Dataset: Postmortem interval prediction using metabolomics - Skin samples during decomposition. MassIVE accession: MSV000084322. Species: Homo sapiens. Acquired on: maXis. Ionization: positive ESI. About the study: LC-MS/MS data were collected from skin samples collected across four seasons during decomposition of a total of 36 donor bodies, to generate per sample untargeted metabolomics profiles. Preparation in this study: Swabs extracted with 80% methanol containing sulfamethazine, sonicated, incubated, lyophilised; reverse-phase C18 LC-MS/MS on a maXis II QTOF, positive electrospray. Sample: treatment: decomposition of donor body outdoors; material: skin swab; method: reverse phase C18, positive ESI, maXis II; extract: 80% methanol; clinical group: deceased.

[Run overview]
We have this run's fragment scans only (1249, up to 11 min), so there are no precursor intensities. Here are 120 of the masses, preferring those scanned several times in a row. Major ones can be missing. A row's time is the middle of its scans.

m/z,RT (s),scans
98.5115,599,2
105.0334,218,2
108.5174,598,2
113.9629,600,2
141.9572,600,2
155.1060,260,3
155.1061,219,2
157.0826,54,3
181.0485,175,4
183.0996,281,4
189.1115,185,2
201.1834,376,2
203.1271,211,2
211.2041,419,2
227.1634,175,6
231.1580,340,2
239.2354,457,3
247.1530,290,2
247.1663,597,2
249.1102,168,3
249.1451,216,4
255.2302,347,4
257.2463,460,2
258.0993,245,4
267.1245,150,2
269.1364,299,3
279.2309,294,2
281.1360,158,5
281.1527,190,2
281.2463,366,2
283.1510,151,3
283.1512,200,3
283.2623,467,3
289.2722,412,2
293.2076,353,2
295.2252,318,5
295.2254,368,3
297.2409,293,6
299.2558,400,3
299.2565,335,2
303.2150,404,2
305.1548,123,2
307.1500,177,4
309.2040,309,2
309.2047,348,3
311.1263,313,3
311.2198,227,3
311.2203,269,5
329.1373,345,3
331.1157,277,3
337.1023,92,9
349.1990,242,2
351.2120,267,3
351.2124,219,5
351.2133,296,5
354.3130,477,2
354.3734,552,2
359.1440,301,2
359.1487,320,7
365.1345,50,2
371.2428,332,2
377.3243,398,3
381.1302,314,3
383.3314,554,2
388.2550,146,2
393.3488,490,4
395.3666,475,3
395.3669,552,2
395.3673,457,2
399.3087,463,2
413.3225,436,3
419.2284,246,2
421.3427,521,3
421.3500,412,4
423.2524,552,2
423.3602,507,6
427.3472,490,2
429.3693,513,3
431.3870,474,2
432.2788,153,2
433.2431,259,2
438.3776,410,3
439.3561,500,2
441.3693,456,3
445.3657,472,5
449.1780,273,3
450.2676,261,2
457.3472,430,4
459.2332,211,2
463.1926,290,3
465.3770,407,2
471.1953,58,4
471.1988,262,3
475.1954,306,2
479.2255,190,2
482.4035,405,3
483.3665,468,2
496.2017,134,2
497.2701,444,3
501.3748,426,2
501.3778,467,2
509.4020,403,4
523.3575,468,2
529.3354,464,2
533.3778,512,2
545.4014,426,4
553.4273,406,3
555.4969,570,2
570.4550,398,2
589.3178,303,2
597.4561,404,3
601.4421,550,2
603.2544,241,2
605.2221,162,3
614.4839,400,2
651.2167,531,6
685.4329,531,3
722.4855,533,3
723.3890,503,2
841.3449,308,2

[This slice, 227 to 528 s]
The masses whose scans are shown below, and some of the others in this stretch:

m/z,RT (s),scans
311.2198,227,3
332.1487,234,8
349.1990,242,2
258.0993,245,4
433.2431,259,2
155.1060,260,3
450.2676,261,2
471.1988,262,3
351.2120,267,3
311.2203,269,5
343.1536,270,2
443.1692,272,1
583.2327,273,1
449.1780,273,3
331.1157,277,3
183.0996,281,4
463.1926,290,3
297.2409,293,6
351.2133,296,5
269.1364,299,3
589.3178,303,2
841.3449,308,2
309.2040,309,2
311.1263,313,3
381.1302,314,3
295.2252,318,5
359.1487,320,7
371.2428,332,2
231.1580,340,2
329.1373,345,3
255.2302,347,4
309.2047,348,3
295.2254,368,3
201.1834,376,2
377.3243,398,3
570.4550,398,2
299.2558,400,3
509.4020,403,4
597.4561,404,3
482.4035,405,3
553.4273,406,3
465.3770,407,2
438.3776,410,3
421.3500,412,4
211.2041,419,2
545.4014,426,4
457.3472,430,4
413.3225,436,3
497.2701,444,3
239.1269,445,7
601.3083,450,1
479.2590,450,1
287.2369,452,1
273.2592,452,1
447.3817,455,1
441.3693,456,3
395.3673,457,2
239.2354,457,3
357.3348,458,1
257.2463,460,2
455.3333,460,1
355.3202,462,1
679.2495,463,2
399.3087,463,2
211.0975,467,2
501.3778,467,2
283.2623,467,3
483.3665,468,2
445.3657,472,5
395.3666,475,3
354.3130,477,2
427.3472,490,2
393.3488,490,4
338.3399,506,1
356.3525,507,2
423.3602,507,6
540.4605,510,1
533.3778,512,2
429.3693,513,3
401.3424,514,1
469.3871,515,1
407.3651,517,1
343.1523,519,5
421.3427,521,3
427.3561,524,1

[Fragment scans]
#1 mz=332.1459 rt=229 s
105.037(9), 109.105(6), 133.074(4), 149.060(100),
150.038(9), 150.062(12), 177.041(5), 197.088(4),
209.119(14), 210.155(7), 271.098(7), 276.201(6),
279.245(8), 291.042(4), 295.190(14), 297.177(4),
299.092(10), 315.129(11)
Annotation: Ion formula C18H22NO5+; adduct and structure open. This scan alone may not settle the call. (p = 0.96).
Peak formulas, by exact mass: m/z 149.060 C9H9O2+; m/z 209.119 C12H17O3+; m/z 271.098 C16H15O4+

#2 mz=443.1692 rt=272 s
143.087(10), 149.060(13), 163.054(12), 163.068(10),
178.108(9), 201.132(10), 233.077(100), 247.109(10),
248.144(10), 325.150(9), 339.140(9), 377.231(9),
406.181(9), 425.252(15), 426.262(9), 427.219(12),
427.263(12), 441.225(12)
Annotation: Ion formula C22H28NaO8+; adduct and structure open. This scan alone may not settle the call. (p = 0.91).
Peak formulas, by exact mass: m/z 143.087 C11H11+; m/z 149.060 C9H9O2+; m/z 163.054 C13H7+; m/z 233.077 C11H14NaO4+; m/z 247.109 C16H16NaO+

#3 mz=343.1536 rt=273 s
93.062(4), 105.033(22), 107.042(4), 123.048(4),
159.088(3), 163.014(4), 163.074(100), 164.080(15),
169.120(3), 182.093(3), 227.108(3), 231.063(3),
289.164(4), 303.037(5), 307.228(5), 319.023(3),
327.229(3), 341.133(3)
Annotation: Tentatively Di(propylene glycol) dibenzoate, CC(COCC(C)OC(=O)c1ccccc1)OC(=O)c1ccccc1 or a related isomer (C20H22O5, [M+H]+). This scan alone may not settle the call. (p = 0.69).
Peak formulas, by exact mass: m/z 105.033 C7H5O+; m/z 163.074 C10H11O2+
Candidates for C20H22O5 [M+H]+, with the chance of each: Di(propylene glycol) dibenzoate, CC(COCC(C)OC(=O)c1ccccc1)OC(=O)c1ccccc1 0.42; 2-(2-benzoyloxypropoxy)propyl benzoate, CC(COC(=O)c1ccccc1)OCC(C)OC(=O)c1ccccc1 0.09; 3-(3-benzoyloxypropoxy)propyl benzoate, O=C(OCCCOCCCOC(=O)c1ccccc1)c1ccccc1 0.06; not listed 0.43

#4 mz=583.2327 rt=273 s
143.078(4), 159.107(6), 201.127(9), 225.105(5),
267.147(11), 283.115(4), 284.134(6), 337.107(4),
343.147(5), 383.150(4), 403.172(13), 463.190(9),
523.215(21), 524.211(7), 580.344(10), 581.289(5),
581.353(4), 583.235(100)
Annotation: Precursor loses C2H4O2 to 523.215, C6H12O6 to 403.172.

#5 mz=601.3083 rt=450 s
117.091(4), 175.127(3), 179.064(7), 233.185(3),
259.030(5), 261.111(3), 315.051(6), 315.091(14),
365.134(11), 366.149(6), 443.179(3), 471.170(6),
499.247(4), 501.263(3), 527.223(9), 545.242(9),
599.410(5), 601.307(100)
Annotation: Ion formula probably C28H51NaO10P+. This scan alone may not settle the call.

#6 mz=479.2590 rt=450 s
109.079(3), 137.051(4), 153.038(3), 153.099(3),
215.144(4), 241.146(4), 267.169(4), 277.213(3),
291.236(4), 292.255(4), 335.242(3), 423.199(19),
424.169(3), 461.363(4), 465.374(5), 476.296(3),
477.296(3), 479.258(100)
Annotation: Ion formula probably C24H40NaO8+.

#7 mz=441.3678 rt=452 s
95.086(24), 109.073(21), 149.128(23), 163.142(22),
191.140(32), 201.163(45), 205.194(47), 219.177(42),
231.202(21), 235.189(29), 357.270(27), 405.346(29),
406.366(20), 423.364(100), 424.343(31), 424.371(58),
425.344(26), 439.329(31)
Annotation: Ion formula probably C30H49O2+. This scan alone may not settle the call.

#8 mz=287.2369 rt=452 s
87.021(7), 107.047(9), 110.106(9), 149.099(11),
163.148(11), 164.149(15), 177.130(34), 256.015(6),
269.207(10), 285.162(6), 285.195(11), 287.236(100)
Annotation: Ion formula probably C20H31O+. This scan alone may not settle the call.

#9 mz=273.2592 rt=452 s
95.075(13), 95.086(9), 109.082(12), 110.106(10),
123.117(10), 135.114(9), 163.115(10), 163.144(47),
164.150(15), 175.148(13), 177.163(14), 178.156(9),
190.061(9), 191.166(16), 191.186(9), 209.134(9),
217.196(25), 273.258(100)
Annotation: Ion formula probably C20H33+.

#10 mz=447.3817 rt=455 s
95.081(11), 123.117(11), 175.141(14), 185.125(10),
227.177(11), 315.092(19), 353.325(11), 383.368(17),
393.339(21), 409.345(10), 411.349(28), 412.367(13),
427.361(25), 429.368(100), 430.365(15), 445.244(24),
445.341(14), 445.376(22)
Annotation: Ion formula probably C29H51O3+.

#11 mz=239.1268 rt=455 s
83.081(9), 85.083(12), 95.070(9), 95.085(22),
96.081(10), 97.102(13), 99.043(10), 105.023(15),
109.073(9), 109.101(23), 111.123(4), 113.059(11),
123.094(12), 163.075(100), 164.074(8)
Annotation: C13H19O4+; most likely C13H18O4 as [M+H]+. No structure assigned. (p = 0.92). Likely class: Benzene and substituted derivatives. This scan alone may not settle the call.
Peak formulas, by exact mass: m/z 95.085 C7H11+; m/z 97.102 C7H13+; m/z 99.043 C5H7O2+; m/z 109.101 C8H13+; m/z 113.059 C6H9O2+; m/z 163.075 C10H11O2+

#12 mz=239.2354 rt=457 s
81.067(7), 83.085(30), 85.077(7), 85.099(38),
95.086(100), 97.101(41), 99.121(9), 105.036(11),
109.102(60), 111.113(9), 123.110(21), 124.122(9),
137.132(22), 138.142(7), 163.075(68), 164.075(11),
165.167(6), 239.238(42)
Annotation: C16H31O+; most likely C16H30O as [M+H]+. No structure assigned. This scan alone may not settle the call. (p = 0.78).
Peak formulas, by exact mass: m/z 83.085 C6H11+; m/z 95.086 C7H11+; m/z 97.101 C7H13+; m/z 109.102 C8H13+; m/z 137.132 C10H17+; m/z 239.238 C16H31O+ (precursor)

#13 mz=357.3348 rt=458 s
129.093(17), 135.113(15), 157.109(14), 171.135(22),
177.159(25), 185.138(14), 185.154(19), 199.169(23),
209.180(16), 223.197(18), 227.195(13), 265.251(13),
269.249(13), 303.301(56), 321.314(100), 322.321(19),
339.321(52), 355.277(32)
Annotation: Ion formula probably C22H45O3+.

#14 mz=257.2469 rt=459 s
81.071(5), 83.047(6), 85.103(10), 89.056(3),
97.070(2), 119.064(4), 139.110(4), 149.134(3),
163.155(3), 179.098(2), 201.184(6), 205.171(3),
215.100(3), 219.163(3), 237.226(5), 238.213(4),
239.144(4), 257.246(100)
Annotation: Ion formula probably C16H33O2+.

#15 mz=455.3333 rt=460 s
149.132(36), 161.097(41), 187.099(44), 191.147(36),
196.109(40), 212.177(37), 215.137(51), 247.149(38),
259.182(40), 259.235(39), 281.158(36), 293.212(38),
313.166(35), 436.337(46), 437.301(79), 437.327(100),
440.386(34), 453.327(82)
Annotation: Ion formula C24H48NaO6+; adduct and structure open. This ion alone may not settle the call. Much of the strong signal is not assigned to this ion.

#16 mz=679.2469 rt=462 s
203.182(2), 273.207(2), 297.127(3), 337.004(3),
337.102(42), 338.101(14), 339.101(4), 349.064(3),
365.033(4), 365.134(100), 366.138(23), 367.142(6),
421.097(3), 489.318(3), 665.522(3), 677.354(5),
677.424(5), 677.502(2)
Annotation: Ranked ion formulas (unconfirmed): C29H43O18+, score 0.17.

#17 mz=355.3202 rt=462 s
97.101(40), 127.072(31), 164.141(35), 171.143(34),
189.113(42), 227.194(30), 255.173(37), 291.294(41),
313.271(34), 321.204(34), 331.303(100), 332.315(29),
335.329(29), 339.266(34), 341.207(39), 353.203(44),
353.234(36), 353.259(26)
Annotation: Small ions: 97.101 C7H13+.

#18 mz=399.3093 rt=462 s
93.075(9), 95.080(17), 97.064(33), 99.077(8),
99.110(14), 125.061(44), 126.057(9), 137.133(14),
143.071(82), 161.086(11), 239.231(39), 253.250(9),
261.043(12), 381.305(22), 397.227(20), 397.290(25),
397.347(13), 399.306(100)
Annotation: Ion formula probably C23H43O5+.

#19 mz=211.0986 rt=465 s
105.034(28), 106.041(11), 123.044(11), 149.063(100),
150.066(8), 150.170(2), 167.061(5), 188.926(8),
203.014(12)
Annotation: Ion formula probably C8H19O4S+. This scan alone may not settle the call. (p = 0.85).
Peak formulas, by exact mass: m/z 149.063 C6H13O2S+

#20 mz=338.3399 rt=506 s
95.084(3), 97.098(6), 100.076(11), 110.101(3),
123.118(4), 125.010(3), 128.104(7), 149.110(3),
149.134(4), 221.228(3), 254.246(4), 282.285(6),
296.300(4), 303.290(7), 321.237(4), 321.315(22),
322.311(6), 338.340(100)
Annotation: Ion formula probably C22H44NO+.

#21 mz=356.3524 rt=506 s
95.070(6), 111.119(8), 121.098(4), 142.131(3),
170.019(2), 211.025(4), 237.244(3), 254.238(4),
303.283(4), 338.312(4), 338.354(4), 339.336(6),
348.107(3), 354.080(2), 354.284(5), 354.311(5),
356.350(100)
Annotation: Ion formula probably C22H46NO2+. This scan alone may not settle the call.

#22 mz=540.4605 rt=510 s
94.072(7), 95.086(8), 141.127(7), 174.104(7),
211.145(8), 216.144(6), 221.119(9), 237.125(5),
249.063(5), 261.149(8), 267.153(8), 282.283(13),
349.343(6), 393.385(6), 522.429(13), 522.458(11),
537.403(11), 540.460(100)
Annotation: Ion formula probably C32H62NO5+. This ion alone may not settle the call.

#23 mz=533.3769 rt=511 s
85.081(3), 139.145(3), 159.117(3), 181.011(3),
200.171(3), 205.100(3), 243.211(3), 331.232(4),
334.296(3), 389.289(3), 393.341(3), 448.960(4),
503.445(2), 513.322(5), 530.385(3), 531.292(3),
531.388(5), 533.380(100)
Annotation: Ion formula probably C30H54NaO6+. This ion alone may not settle the call.

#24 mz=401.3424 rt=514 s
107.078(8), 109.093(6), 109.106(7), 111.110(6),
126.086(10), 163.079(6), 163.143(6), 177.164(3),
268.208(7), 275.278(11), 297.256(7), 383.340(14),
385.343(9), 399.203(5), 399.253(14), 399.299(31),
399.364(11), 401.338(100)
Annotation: Ion formula probably C27H45O2+. This scan alone may not settle the call.

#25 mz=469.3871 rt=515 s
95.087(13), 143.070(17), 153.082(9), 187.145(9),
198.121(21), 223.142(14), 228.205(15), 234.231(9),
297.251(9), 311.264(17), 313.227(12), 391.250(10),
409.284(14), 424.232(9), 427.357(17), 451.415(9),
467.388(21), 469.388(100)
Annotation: Ion formula probably C26H54NaO5+. This ion alone may not settle the call.

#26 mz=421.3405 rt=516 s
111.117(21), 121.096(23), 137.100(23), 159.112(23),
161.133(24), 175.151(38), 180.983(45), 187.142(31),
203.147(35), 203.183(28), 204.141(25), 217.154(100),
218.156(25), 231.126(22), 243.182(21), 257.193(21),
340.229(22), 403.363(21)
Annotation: Small ions: 111.117 C8H15+.

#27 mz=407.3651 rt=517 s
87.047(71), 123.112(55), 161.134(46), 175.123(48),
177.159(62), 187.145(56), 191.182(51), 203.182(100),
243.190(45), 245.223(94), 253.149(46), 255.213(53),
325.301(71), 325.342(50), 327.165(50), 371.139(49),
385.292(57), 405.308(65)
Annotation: Unassigned.

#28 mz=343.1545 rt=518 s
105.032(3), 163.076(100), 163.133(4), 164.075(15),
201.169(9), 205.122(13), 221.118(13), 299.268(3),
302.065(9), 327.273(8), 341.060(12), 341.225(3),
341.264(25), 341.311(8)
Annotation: [M+H]+ of C20H22O5, probably Di(propylene glycol) dibenzoate, CC(COCC(C)OC(=O)c1ccccc1)OC(=O)c1ccccc1. (p = 0.81).
Peak formulas, by exact mass: m/z 163.076 C10H11O2+ (piece *CC(C)OC(=O)c1ccccc1); m/z 205.122 C13H17O2+; m/z 221.118 C13H17O3+ (piece *C(C)COCC(C)OC(=O)c1ccccc1)
Candidates for C20H22O5 [M+H]+, with the chance of each: Di(propylene glycol) dibenzoate, CC(COCC(C)OC(=O)c1ccccc1)OC(=O)c1ccccc1 0.81; 2-(2-benzoyloxypropoxy)propyl benzoate, CC(COC(=O)c1ccccc1)OCC(C)OC(=O)c1ccccc1 0.04; not listed 0.15

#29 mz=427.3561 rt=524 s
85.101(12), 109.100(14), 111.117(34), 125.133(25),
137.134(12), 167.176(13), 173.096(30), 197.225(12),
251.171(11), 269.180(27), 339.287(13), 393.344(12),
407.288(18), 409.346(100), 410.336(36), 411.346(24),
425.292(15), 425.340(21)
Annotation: Precursor loses H2O to 409.346. Small ions: 137.134 C10H17+, 125.133 C9H17+, 111.117 C8H15+, 85.101 C6H13+.

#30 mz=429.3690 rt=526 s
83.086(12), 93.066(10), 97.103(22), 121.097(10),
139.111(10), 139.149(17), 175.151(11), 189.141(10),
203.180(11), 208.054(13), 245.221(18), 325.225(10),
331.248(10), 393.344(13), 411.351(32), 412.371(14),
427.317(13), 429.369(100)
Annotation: Ion formula probably C29H49O2+. This scan alone may not settle the call.

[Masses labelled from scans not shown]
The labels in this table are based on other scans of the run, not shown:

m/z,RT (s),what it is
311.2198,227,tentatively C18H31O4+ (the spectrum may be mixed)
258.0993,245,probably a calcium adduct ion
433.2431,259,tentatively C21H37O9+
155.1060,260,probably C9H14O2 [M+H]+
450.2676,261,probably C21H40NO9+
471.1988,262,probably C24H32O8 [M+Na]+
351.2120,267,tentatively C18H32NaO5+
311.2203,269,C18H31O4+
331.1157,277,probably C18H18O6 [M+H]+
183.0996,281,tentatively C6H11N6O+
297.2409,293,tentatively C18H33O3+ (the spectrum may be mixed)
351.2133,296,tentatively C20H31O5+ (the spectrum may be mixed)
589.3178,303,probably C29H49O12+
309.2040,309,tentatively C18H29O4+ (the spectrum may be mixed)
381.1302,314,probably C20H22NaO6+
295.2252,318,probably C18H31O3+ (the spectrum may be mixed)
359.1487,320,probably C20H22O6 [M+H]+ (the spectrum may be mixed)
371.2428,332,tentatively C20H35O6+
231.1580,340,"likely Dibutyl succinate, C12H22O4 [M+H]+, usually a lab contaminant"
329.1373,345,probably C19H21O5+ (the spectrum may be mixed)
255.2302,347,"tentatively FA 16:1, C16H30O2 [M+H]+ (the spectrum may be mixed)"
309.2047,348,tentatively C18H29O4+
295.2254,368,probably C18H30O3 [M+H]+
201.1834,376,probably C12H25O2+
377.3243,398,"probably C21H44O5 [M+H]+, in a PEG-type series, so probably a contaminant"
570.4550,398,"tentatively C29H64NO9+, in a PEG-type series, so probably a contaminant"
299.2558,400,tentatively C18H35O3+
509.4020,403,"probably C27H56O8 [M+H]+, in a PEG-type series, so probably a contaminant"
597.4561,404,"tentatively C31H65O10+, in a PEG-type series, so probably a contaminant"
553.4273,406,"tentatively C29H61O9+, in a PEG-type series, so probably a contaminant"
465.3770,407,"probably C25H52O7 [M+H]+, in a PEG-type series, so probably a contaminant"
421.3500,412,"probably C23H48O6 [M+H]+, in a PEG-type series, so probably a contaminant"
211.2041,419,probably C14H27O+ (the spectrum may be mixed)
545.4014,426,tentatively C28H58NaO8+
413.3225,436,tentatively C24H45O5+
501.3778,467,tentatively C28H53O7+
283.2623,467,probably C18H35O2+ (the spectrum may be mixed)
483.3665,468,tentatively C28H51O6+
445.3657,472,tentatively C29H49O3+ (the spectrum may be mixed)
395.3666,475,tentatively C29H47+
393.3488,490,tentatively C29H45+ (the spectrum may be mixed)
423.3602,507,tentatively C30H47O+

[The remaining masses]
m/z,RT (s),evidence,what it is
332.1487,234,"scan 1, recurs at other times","probably C18H22NO5+ (perhaps background, or a peak's tail)"
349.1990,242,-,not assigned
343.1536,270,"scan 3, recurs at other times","tentatively Di(propylene glycol) dibenzoate or an isomer, C20H22O5 [M+H]+, usually a lab contaminant (perhaps background, or a peak's tail)"
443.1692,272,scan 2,probably C22H28NaO8+
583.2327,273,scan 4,not assigned
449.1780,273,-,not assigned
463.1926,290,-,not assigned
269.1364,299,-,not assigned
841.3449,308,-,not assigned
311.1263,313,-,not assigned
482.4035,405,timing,"probably [M+NH4]+ of the molecule that gives 465.3770 (C25H52O7), in a PEG-type series, so probably a contaminant"
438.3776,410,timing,"probably [M+NH4]+ of the molecule that gives 421.3500 (C23H48O6), in a PEG-type series, so probably a contaminant"
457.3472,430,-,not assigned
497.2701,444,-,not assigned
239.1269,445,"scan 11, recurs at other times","probably C13H18O4 [M+H]+ (perhaps background, or a peak's tail)"
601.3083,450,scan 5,tentatively C28H51NaO10P+
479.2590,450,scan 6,tentatively C24H40NaO8+
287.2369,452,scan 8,tentatively C20H31O+
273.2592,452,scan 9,tentatively C20H33+
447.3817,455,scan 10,tentatively C29H51O3+
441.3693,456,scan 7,tentatively C30H49O2+
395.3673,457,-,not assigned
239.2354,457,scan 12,probably C16H30O [M+H]+
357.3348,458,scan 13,tentatively C22H45O3+
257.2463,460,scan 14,tentatively C16H33O2+
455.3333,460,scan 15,probably C24H48NaO6+ (the spectrum may be mixed)
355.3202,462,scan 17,not assigned
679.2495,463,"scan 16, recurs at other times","not assigned (perhaps background, or a peak's tail)"
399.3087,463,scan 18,tentatively C23H43O5+
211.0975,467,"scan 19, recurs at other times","tentatively C8H19O4S+ (perhaps background, or a peak's tail)"
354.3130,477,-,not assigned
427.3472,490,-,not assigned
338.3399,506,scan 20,tentatively C22H44NO+
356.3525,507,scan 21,tentatively C22H46NO2+
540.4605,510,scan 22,tentatively C32H62NO5+
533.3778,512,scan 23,tentatively C30H54NaO6+
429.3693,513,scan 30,tentatively C29H49O2+
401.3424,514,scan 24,tentatively C27H45O2+
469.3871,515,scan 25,tentatively C26H54NaO5+
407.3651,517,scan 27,not assigned
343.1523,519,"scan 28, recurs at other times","likely Di(propylene glycol) dibenzoate, C20H22O5 [M+H]+, usually a lab contaminant (perhaps background, or a peak's tail)"
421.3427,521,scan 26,not assigned
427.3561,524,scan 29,not assigned

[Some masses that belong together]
- At 407 s, 2 masses probably come from one molecule, C25H52O7, in a PEG-type series, so probably a contaminant: 465.3770 [M+H]+ and 482.4035 [M+NH4]+.
- At 412 s, 2 masses probably come from one molecule, C23H48O6, in a PEG-type series, so probably a contaminant: 421.3500 [M+H]+ and 438.3776 [M+NH4]+.